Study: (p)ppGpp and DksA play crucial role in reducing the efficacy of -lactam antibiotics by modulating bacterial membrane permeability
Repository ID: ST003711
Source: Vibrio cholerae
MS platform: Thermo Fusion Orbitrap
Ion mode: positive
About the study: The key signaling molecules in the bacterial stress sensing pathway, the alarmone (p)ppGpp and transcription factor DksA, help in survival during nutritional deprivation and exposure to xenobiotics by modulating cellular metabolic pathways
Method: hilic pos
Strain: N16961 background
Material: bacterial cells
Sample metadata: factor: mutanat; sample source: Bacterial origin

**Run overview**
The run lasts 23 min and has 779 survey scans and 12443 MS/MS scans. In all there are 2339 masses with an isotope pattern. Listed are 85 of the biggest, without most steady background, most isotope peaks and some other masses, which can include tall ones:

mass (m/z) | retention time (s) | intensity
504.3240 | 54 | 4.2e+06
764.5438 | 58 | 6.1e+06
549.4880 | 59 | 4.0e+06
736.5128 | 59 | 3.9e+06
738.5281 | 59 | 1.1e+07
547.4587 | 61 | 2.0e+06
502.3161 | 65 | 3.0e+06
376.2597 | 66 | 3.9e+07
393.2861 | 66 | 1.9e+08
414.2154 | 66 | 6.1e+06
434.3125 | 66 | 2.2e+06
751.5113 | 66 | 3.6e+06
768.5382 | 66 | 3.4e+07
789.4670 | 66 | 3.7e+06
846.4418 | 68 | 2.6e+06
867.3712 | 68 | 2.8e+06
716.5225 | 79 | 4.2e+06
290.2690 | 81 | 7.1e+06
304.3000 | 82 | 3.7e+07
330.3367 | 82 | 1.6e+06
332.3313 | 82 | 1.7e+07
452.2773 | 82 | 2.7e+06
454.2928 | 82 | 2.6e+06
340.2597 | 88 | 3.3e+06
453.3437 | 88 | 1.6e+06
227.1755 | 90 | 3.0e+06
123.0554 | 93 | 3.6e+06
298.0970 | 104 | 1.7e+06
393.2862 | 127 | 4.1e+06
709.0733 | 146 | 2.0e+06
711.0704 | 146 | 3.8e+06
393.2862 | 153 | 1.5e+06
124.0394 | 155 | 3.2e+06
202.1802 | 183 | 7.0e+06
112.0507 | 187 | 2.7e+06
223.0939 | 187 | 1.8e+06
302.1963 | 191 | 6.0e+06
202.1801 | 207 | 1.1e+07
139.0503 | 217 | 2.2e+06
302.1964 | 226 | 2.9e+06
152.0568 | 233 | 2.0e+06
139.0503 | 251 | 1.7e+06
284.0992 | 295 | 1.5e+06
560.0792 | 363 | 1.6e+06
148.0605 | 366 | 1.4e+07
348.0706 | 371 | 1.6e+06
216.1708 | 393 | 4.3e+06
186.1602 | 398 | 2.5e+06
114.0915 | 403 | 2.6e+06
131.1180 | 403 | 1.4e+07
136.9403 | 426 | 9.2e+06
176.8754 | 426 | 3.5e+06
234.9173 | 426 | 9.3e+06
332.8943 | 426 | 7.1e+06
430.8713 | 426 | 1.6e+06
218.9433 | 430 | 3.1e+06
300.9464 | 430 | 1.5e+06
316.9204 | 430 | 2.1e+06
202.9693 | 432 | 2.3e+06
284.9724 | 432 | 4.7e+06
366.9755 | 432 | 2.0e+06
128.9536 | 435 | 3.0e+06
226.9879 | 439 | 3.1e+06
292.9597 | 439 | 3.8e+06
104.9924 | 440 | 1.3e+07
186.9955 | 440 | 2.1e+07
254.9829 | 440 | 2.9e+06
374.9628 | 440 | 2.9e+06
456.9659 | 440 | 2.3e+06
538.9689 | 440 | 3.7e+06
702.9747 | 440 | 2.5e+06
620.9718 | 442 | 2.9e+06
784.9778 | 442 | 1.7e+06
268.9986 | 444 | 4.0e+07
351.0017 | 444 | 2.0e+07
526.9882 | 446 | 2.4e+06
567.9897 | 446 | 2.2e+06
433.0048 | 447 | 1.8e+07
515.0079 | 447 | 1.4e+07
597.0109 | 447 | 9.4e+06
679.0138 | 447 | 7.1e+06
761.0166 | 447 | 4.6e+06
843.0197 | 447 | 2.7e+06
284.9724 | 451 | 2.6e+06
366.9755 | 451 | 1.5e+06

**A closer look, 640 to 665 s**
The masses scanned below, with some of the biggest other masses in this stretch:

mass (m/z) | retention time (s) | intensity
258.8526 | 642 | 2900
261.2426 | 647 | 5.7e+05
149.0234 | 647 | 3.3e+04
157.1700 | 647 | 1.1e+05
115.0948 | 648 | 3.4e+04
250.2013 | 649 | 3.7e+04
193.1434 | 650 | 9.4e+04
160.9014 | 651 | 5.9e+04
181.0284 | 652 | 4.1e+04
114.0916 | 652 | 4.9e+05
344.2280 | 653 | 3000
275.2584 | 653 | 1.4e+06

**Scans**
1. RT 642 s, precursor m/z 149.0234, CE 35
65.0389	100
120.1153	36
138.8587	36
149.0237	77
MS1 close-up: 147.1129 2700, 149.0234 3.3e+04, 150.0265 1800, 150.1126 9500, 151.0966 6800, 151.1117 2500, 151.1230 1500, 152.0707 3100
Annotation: Ion formula C8H5O3+; adduct and structure open. Possibly formed in the source.
Peak formulas, by exact mass: m/z 65.0389 C5H5+ | m/z 149.0237 C8H5O3+ precursor

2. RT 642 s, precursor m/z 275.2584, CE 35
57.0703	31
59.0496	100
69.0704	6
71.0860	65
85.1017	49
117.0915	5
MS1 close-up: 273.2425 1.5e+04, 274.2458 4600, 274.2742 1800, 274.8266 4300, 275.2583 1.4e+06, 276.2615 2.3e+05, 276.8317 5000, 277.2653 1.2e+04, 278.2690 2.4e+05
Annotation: C16H35O3+; most likely C16H34O3 as [M+H]+. No structure assigned.
Peak formulas, by exact mass: m/z 57.0703 C4H9+ | m/z 59.0496 C3H7O+ | m/z 69.0704 C5H9+ | m/z 71.0860 C5H11+ | m/z 85.1017 C6H13+ | m/z 117.0915 C6H13O2+
Chance of each structure for C16H34O3 [M+H]+: 1-(1-decoxypropan-2-yloxy)propan-2-ol, CCCCCCCCCCOCC(C)OCC(C)O 11% | CC(C)CCCC(C)CCOCC(C)OCC(C)O (in silico) 8% | something else 81%

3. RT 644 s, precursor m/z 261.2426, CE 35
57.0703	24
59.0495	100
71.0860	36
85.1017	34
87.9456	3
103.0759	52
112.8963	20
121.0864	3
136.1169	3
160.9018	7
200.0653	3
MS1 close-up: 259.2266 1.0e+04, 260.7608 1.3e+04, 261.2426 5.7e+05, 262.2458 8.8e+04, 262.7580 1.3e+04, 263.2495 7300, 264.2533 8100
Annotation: C15H33O3+; most likely C15H32O3 as [M+H]+. No structure assigned.
Peak formulas, by exact mass: m/z 57.0703 C4H9+ | m/z 59.0495 C3H7O+ | m/z 71.0860 C5H11+ | m/z 85.1017 C6H13+ | m/z 103.0759 C5H11O2+
Chance of each structure for C15H32O3 [M+H]+: 1-[2-(2-methoxyethoxy)ethoxy]decane, CCCCCCCCCCOCCOCCOC 45% | something else 55%

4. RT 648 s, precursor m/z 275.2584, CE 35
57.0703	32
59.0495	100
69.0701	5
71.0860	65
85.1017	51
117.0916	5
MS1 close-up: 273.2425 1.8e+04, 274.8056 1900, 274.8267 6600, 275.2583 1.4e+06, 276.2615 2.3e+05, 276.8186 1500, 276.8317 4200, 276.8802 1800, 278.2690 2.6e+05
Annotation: C16H35O3+; most likely C16H34O3 as [M+H]+. No structure assigned.
Peak formulas, by exact mass: m/z 57.0703 C4H9+ | m/z 59.0495 C3H7O+ | m/z 69.0701 C5H9+ | m/z 71.0860 C5H11+ | m/z 85.1017 C6H13+ | m/z 117.0916 C6H13O2+
Chance of each structure for C16H34O3 [M+H]+: 1-(1-decoxypropan-2-yloxy)propan-2-ol, CCCCCCCCCCOCC(C)OCC(C)O 11% | CC(C)CCCC(C)CCOCC(C)OCC(C)O (in silico) 8% | something else 81%

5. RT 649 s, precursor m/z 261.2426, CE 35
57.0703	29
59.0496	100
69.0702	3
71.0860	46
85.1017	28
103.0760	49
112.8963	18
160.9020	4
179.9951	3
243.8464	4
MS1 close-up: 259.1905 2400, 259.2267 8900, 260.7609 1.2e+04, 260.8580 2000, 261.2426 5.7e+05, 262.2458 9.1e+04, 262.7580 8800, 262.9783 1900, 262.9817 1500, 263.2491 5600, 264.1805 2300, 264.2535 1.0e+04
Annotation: C15H33O3+; most likely C15H32O3 as [M+H]+. No structure assigned. Class: Organooxygen compounds.
Peak formulas, by exact mass: m/z 57.0703 C4H9+ | m/z 59.0496 C3H7O+ | m/z 71.0860 C5H11+ | m/z 85.1017 C6H13+ | m/z 103.0760 C5H11O2+
Chance of each structure for C15H32O3 [M+H]+: 1-[2-(2-methoxyethoxy)ethoxy]decane, CCCCCCCCCCOCCOCCOC 45% | something else 55%

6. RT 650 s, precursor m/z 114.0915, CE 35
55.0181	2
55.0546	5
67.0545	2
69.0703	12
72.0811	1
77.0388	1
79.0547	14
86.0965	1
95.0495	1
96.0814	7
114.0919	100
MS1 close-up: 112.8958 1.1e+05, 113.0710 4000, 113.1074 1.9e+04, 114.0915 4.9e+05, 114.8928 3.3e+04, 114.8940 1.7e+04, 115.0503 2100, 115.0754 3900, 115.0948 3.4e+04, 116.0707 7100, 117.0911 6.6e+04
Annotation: Ion formula C6H12NO+; adduct and structure open.
Peak formulas, by exact mass: m/z 55.0181 C3H3O+ | m/z 55.0546 C4H7+ | m/z 67.0545 C5H7+ | m/z 69.0703 C5H9+ | m/z 72.0811 C4H10N+ | m/z 79.0547 C6H7+ | m/z 86.0965 C5H12N+ | m/z 96.0814 C6H10N+ | m/z 114.0919 C6H12NO+ precursor

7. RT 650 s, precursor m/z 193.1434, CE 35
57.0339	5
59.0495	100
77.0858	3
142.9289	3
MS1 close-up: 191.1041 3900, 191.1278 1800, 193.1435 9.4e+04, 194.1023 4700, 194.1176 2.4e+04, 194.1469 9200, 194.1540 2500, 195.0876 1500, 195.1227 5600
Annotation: Ion formula C9H21O4+; adduct and structure open.
Peak formulas, by exact mass: m/z 57.0339 C3H5O+ | m/z 59.0495 C3H7O+

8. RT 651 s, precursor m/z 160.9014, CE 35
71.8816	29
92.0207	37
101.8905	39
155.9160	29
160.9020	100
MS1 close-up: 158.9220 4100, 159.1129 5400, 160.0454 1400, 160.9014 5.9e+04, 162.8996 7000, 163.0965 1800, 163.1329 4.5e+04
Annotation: Likely inorganic or metal-containing ion.

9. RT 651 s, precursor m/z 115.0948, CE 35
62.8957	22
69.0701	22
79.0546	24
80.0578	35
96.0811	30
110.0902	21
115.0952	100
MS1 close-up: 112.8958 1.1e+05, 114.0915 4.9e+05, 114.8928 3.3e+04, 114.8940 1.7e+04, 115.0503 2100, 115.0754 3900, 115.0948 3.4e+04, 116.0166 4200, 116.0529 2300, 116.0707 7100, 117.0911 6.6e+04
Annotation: Ion formula C6H12NO+; adduct and structure open. The selected precursor is its M+1 isotope peak. The spectrum may be mixed.

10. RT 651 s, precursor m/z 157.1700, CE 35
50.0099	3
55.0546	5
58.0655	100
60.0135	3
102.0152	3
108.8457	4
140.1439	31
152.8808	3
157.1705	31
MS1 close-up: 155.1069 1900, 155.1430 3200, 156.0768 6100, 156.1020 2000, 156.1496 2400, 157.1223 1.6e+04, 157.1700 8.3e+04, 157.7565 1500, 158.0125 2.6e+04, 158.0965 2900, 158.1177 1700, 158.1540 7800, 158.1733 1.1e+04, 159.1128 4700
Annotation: Tentatively 4-Amino-2,2,6,6-tetramethylpyridine, CC1(C)CC(N)CC(C)(C)N1 (C9H20N2, [M+H]+). Class: Piperidines.
Peak formulas, by exact mass: m/z 55.0546 C4H7+ | m/z 58.0655 C3H8N+ | m/z 140.1439 C9H18N+ | m/z 157.1705 C9H21N2+ precursor
Chance of each structure for C9H20N2 [M+H]+: 4-Amino-2,2,6,6-tetramethylpyridine, CC1(C)CC(N)CC(C)(C)N1 65% | something else 35%

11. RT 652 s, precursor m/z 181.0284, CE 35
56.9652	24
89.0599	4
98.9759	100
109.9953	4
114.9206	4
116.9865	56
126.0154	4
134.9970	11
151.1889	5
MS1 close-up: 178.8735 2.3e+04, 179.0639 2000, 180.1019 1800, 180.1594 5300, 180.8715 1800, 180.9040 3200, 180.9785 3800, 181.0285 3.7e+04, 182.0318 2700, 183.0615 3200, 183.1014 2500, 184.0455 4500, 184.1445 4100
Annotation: Likely inorganic or metal-containing ion.

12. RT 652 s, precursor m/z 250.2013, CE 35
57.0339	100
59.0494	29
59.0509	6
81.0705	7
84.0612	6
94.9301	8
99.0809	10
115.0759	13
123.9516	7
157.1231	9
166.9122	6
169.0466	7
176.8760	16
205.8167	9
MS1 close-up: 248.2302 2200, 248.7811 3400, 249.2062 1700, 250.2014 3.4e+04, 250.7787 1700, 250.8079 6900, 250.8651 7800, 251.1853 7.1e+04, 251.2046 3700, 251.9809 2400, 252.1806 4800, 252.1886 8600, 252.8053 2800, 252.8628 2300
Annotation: Ion formula probably C12H28NO4+.
Peak formulas, by exact mass: m/z 57.0339 C3H5O+ | m/z 59.0494 C3H7O+ | m/z 81.0705 C6H9+ | m/z 99.0809 C6H11O+ | m/z 115.0759 C6H11O2+ | m/z 157.1231 C9H17O2+
Chance of each structure for C12H24O4 [M+NH4]+: C=CCOCC(C)OCC(C)OCC(C)O 31% | 2-[2-(2-prop-2-enoxypropoxy)propoxy]propan-1-ol, C=CCOC(C)COC(C)COC(C)CO 5% | something else 64%

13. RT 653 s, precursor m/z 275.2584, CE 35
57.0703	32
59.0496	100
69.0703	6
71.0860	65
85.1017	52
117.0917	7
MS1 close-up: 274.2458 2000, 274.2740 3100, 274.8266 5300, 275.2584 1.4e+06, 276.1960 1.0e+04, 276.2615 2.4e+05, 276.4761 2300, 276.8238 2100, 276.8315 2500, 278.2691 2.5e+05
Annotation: C16H35O3+; most likely C16H34O3 as [M+H]+. No structure assigned.
Peak formulas, by exact mass: m/z 57.0703 C4H9+ | m/z 59.0496 C3H7O+ | m/z 69.0703 C5H9+ | m/z 71.0860 C5H11+ | m/z 85.1017 C6H13+ | m/z 117.0917 C6H13O2+
Chance of each structure for C16H34O3 [M+H]+: 1-(1-decoxypropan-2-yloxy)propan-2-ol, CCCCCCCCCCOCC(C)OCC(C)O 11% | CC(C)CCCC(C)CCOCC(C)OCC(C)O (in silico) 8% | something else 81%

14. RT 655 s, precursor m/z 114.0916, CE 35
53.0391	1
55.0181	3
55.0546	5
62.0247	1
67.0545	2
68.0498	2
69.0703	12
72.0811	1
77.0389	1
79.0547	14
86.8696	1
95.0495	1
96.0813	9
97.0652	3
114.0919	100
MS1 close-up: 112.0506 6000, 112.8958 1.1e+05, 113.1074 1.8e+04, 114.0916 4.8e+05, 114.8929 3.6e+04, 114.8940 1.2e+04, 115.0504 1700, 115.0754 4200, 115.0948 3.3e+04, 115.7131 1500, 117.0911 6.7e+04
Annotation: Ion formula C6H12NO+; adduct and structure open. Possibly formed in the source.
Peak formulas, by exact mass: m/z 53.0391 C4H5+ | m/z 55.0181 C3H3O+ | m/z 55.0546 C4H7+ | m/z 67.0545 C5H7+ | m/z 68.0498 C4H6N+ | m/z 69.0703 C5H9+ | m/z 72.0811 C4H10N+ | m/z 79.0547 C6H7+ | m/z 96.0813 C6H10N+ | m/z 97.0652 C6H9O+ | m/z 114.0919 C6H12NO+ precursor

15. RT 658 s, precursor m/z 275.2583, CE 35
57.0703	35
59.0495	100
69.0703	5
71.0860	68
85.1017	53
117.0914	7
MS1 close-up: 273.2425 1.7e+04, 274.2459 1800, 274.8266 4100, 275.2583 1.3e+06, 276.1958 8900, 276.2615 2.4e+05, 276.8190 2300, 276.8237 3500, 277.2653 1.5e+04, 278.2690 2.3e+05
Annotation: C16H35O3+; most likely C16H34O3 as [M+H]+. No structure assigned.
Peak formulas, by exact mass: m/z 57.0703 C4H9+ | m/z 59.0495 C3H7O+ | m/z 69.0703 C5H9+ | m/z 71.0860 C5H11+ | m/z 85.1017 C6H13+ | m/z 117.0914 C6H13O2+
Chance of each structure for C16H34O3 [M+H]+: 1-(1-decoxypropan-2-yloxy)propan-2-ol, CCCCCCCCCCOCC(C)OCC(C)O 11% | CC(C)CCCC(C)CCOCC(C)OCC(C)O (in silico) 8% | something else 81%

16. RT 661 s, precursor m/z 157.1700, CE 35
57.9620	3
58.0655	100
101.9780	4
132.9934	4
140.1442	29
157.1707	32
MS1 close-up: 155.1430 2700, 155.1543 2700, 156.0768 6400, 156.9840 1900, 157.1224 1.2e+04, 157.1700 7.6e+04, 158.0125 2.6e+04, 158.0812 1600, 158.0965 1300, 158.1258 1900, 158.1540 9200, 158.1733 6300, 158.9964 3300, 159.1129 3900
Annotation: C9H21N2+; most likely C9H20N2 as [M+H]+. No structure assigned.
Peak formulas, by exact mass: m/z 58.0655 C3H8N+ | m/z 140.1442 C9H18N+ | m/z 157.1707 C9H21N2+ precursor

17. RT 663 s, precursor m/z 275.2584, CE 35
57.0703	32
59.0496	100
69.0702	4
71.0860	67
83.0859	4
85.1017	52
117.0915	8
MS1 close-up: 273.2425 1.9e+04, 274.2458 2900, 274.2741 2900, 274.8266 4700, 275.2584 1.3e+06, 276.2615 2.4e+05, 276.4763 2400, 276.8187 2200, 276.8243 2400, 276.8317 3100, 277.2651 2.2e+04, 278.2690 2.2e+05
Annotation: C16H35O3+; most likely C16H34O3 as [M+H]+. No structure assigned.
Peak formulas, by exact mass: m/z 57.0703 C4H9+ | m/z 59.0496 C3H7O+ | m/z 71.0860 C5H11+ | m/z 85.1017 C6H13+ | m/z 117.0915 C6H13O2+
Chance of each structure for C16H34O3 [M+H]+: 1-(1-decoxypropan-2-yloxy)propan-2-ol, CCCCCCCCCCOCC(C)OCC(C)O 11% | CC(C)CCCC(C)CCOCC(C)OCC(C)O (in silico) 8% | something else 81%

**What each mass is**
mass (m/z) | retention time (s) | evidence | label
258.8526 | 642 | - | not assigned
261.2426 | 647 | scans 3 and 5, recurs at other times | probably C15H32O3 [M+H]+ (perhaps background, or a peak's tail)
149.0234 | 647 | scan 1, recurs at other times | C8H5O3+ (perhaps background, or a peak's tail)
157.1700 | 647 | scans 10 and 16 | tentatively 4-Amino-2,2,6,6-tetramethylpyridine, C9H20N2 [M+H]+, usually a lab contaminant
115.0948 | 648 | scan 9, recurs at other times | perhaps an isotope peak of C6H12NO+ (perhaps background, or a peak's tail)
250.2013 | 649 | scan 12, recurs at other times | tentatively C12H28NO4+ (perhaps background, or a peak's tail)
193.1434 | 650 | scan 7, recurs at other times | C9H21O4+ (perhaps background, or a peak's tail)
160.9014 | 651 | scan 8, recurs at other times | probably an inorganic or metal-containing ion (perhaps background, or a peak's tail)
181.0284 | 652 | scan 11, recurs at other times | probably an inorganic or metal-containing ion (perhaps background, or a peak's tail)
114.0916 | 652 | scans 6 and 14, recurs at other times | C6H12NO+ (perhaps background, or a peak's tail)
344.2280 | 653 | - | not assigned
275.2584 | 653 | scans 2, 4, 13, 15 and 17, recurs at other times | probably C16H34O3 [M+H]+ (perhaps background, or a peak's tail)